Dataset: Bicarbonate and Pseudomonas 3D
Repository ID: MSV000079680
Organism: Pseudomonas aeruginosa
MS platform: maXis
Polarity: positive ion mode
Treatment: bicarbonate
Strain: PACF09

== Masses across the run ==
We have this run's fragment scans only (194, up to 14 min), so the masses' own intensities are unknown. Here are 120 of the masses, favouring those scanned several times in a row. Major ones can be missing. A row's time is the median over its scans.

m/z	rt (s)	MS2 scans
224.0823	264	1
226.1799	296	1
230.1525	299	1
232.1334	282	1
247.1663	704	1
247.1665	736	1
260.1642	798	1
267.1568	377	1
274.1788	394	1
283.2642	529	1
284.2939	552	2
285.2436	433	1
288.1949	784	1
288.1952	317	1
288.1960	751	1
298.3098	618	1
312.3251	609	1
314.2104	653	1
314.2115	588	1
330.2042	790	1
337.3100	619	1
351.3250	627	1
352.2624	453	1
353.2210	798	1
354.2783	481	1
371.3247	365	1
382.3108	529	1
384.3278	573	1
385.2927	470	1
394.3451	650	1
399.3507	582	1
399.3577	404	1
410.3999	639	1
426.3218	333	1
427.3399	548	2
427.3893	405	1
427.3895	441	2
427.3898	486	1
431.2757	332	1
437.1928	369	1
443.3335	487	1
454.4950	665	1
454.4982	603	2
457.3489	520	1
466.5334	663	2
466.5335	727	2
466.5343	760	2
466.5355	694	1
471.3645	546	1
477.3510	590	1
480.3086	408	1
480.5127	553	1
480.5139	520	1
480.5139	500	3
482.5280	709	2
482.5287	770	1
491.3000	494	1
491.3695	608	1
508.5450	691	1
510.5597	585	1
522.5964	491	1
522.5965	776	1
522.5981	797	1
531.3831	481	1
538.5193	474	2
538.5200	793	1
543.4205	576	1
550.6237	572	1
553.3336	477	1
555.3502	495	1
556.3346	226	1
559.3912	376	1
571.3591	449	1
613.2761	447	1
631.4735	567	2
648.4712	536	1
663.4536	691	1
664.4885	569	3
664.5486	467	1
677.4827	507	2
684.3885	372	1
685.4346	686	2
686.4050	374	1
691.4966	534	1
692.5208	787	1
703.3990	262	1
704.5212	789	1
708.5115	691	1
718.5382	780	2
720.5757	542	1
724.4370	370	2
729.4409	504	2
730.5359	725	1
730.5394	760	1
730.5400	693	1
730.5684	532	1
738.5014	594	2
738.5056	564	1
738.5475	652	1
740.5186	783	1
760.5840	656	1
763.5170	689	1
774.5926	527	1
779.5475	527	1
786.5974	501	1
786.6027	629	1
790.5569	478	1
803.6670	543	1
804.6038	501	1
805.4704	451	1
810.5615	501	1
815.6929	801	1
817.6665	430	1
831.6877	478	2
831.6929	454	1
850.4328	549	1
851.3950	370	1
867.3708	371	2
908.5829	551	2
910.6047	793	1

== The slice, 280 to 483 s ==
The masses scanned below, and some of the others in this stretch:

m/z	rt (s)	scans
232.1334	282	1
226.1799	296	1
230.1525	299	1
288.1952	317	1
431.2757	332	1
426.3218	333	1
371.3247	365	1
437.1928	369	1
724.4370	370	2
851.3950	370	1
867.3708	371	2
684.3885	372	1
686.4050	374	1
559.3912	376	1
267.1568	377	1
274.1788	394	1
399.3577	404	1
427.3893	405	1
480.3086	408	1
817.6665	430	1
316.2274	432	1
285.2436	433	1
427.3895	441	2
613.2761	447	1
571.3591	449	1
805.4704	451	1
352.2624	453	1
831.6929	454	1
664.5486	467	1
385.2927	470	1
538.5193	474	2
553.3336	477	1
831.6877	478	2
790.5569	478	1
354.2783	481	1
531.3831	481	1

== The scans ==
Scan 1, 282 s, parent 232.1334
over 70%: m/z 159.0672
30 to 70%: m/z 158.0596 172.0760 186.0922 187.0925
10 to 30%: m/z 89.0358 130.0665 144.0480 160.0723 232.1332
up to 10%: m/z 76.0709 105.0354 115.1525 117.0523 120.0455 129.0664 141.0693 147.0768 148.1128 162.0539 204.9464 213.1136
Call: Tentatively 1-hydroxy-2-pentylquinolin-4-one, CCCCCc1cc(=O)c2ccccc2n1O (C14H17NO2, [M+H]+). Class: Quinolines and derivatives.
Possible structures for C14H17NO2 [M+H]+ (probability): 1-hydroxy-2-pentylquinolin-4-one, CCCCCc1cc(=O)c2ccccc2n1O 52% | not listed 48%
Fragment ions: 232.1332 = C14H18NO2+ precursor | 186.0922 = C12H12NO+ loss of C2H6O | 172.0760 = C11H10NO+ loss of C3H8O | 162.0539 = C9H8NO2+ loss of C5H10 | 159.0672 = C10H9NO+• | 158.0596 = C10H8NO+ loss of C4H10O | 148.1128 = C10H14N+ loss of C4H4O2 | 141.0693 = C11H9+ loss of C3H9NO2 | 120.0455 = C7H6NO+

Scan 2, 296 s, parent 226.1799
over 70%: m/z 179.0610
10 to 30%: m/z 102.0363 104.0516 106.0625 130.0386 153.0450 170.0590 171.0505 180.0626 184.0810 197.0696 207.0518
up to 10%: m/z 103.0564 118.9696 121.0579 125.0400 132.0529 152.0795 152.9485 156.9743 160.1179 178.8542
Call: Ion formula probably C13H24NO2+. Some main peaks are unassigned, so the spectrum may be mixed.

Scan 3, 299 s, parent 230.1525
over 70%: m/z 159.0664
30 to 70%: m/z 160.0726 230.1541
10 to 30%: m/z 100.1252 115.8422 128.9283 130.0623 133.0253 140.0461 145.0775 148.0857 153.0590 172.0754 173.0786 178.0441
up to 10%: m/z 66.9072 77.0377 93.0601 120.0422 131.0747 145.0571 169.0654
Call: Ion formula probably C15H20NO+.

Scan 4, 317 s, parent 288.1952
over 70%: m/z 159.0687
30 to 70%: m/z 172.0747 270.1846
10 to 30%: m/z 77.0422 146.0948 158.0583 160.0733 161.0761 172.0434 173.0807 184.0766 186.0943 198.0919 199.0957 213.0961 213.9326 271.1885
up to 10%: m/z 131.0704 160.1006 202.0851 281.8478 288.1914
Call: Ion formula C18H26NO2+; adduct and structure open. Some main peaks are unassigned, so the spectrum may be mixed.

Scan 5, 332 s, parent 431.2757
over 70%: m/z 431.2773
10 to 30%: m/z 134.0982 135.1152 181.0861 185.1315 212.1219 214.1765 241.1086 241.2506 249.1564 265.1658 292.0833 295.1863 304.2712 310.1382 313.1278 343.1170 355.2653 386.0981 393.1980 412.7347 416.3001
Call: Ion formula probably C24H40NaO5+. This ion alone may not settle the call.

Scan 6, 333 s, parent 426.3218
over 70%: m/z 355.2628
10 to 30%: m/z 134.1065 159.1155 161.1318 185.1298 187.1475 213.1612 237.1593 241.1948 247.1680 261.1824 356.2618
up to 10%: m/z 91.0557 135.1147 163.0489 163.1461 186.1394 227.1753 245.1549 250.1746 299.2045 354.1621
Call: Likely formula C24H40O5 ([M+NH4]+, ion C24H44NO5+). A better scan would help confirm this.
Possible structures for C24H40O5 [M+NH4]+ (probability): Muricholic acid, CC(CCC(=O)O)C1CCC2C3C(O)C(O)C4CC(O)CCC4(C)C3CCC12C 17% | avicholic acid, CC(CCC(=O)O)C1C(O)CC2C3C(O)CC4CC(O)CCC4(C)C3CCC21C 6% | cholic acid, CC(CCC(=O)O)C1CCC2C3C(O)CC4CC(O)CCC4(C)C3CC(O)C12C 6% | 1,3,12-Trihydroxycholan-24-oic acid, CC(CCC(=O)O)C1CCC2C3CCC4CC(O)CC(O)C4(C)C3CC(O)C12C 4% | CC(CCC(=O)O)C1CC(O)C2C3CCC4CC(O)CCC4(C)C3C(O)CC12C 4% | not listed 63%
Fragment ions: 355.2628 = C24H35O2+ | 187.1475 = C14H19+ | 161.1318 = C12H17+ | 159.1155 = C12H15+

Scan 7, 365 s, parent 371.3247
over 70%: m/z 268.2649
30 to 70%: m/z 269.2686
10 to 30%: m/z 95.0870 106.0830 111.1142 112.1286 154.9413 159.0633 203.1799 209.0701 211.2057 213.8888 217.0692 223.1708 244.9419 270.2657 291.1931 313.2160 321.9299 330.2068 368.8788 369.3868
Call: Ion formula C21H43N2O3+; adduct and structure open. A better scan would help confirm this. Some main peaks are unassigned, so the spectrum may be mixed.

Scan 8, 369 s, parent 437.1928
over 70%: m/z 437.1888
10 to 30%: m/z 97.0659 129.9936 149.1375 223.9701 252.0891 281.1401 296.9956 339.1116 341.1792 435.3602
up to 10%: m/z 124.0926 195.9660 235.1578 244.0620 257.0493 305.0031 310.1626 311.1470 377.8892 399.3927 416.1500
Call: Ion formula probably C24H30NaO6+. A better scan would help confirm this.

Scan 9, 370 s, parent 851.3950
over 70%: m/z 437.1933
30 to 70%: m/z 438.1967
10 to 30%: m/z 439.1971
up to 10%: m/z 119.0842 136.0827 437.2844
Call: Ion formula probably C48H60NaO12+. A better scan would help confirm this.
Fragment ions: 119.0842 = C9H11+

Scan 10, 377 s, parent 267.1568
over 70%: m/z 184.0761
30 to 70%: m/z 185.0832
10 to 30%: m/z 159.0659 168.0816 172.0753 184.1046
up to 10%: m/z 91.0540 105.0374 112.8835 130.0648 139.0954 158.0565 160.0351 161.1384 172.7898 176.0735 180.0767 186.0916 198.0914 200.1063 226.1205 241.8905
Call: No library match. Formula: undetermined. Low-mass fragments fit 161.1384 C6H17N4O+, 130.0648 C9H8N+, 91.0540 C7H7+.

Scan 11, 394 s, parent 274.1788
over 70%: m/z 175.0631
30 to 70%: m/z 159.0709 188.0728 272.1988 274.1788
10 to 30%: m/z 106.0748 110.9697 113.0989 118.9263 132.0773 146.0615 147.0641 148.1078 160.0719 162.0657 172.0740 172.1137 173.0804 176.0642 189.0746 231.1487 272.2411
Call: Likely formula C17H23NO2 ([M+H]+, ion C17H24NO2+). Some main peaks are unassigned, so the spectrum may be mixed.

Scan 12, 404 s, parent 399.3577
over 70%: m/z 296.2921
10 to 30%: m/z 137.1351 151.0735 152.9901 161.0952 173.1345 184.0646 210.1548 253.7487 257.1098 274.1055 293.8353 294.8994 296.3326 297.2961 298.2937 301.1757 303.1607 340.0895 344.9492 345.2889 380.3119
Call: Ion formula probably C23H47N2O3+. Some main peaks are unassigned, so the spectrum may be mixed.

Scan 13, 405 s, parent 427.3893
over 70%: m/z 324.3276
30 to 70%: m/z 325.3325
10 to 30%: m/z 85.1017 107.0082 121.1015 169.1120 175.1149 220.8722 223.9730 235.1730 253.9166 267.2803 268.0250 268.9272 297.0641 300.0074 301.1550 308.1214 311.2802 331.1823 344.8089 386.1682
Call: Ion formula probably C25H51N2O3+. Some main peaks are unassigned, so the spectrum may be mixed.

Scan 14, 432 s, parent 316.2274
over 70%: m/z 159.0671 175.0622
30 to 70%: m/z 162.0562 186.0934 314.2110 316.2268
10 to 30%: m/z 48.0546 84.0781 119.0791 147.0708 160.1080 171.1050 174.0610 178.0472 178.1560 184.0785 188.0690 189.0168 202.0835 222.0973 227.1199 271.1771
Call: Ion formula C20H30NO2+; adduct and structure open. Some main peaks are unassigned, so the spectrum may be mixed.

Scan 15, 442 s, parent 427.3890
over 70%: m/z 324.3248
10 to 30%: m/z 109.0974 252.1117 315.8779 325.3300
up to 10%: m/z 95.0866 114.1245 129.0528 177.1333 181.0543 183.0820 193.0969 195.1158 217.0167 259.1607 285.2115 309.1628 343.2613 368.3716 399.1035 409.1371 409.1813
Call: Likely formula C25H50N2O3 ([M+H]+, ion C25H51N2O3+).
Possible structures for C25H50N2O3 [M+H]+ (probability): carboxymethyl-dimethyl-[3-(octadecanoylamino)propyl]azanium, CCCCCCCCCCCCCCCCCC(=O)NCCC[N+](C)(C)CC(=O)[O-] 45% | CC(C)CCCCCCCCCCCCCCC(=O)NCCC[N+](C)(C)CC(=O)[O-] 10% | not listed 45%
Fragment ions: 324.3248 = C21H42NO+ | 95.0866 = C7H11+

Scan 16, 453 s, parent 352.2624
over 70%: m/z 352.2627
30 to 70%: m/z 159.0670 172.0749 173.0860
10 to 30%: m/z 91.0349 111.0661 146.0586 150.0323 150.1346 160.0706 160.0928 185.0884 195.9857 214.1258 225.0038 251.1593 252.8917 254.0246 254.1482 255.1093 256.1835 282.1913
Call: Ion formula probably C24H34NO+. A better scan would help confirm this. Some main peaks are unassigned, so the spectrum may be mixed.

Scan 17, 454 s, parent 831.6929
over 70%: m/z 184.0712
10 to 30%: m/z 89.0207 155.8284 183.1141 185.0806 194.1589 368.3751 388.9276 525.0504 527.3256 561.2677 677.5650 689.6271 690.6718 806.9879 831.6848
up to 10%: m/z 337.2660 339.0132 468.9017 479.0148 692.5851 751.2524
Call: Ion formula probably C47H96N2O7P+.

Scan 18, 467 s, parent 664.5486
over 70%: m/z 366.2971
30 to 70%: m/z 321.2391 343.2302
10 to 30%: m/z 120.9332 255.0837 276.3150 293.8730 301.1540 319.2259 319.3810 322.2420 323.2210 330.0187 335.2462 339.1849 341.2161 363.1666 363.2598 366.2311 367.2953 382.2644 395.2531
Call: Ion formula probably C40H74NO6+.

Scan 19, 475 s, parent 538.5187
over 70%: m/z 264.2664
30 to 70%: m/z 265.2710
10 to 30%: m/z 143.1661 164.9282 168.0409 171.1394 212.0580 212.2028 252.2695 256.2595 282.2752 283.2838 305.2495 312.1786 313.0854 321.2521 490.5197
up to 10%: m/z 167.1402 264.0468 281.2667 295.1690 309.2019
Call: Likely formula C34H67NO3 ([M+H]+, ion C34H68NO3+). Some main peaks are unassigned, so the spectrum may be mixed.

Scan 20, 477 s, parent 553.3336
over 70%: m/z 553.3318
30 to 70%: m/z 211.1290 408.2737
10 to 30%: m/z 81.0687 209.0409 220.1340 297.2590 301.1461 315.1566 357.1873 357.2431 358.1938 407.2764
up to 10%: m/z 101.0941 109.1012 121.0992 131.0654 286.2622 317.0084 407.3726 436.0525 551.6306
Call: Ion formula C28H50NaO9+; adduct and structure open. A better scan would help confirm this.

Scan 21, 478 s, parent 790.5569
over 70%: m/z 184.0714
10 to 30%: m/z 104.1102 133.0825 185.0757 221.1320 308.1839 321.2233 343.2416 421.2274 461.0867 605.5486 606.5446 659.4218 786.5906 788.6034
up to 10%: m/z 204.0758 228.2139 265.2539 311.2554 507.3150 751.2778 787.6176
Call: Ion formula probably C42H81NO10P+. Class: Glycerophospholipids.
Fragment ions: 606.5446 = C38H72NO4+ | 605.5486 = C39H73O4+ | 321.2233 = C23H29O+ | 311.2554 = C19H35O3+ | 308.1839 = C17H26NO4+ | 265.2539 = C18H33O+ | 221.1320 = C17H17+

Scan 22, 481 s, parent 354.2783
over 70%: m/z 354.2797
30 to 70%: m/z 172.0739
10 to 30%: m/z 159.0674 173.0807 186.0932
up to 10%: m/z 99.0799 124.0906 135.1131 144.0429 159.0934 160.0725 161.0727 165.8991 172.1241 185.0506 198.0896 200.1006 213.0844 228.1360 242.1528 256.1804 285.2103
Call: Ion formula probably C24H36NO+.

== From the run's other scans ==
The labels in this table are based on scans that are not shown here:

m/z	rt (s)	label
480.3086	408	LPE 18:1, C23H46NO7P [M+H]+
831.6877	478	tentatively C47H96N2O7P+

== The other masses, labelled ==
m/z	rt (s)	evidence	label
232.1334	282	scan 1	tentatively 1-hydroxy-2-pentylquinolin-4-one, C14H17NO2 [M+H]+
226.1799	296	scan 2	tentatively C13H24NO2+ (the spectrum may be mixed)
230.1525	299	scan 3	tentatively C15H20NO+
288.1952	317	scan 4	probably C18H26NO2+ (the spectrum may be mixed)
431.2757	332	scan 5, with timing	probably [M+Na]+ of the molecule that gives 426.3218 (C24H40O5)
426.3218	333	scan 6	probably C24H40O5 [M+NH4]+
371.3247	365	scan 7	probably C21H43N2O3+ (the spectrum may be mixed)
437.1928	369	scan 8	tentatively C24H30NaO6+
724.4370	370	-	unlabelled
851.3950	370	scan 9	tentatively C48H60NaO12+
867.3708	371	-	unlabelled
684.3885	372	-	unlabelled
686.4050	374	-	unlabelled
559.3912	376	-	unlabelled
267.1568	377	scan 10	unlabelled
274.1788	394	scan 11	probably C17H23NO2 [M+H]+ (the spectrum may be mixed)
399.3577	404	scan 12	tentatively C23H47N2O3+ (the spectrum may be mixed)
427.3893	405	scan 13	tentatively C25H51N2O3+ (the spectrum may be mixed)
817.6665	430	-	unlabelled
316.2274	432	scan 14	probably C20H30NO2+ (the spectrum may be mixed)
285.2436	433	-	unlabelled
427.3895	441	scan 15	probably C25H50N2O3 [M+H]+
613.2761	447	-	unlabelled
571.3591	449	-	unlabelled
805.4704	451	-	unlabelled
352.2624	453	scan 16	tentatively C24H34NO+ (the spectrum may be mixed)
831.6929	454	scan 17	tentatively C47H96N2O7P+
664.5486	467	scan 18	tentatively C40H74NO6+
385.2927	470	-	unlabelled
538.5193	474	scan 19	probably C34H67NO3 [M+H]+ (the spectrum may be mixed)
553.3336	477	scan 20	probably C28H50NaO9+
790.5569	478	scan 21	tentatively C42H81NO10P+
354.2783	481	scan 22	tentatively C24H36NO+
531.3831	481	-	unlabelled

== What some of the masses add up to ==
- At 333 s, 2 masses probably come from one molecule, C24H40O5: 426.3218 [M+NH4]+ and 431.2757 [M+Na]+.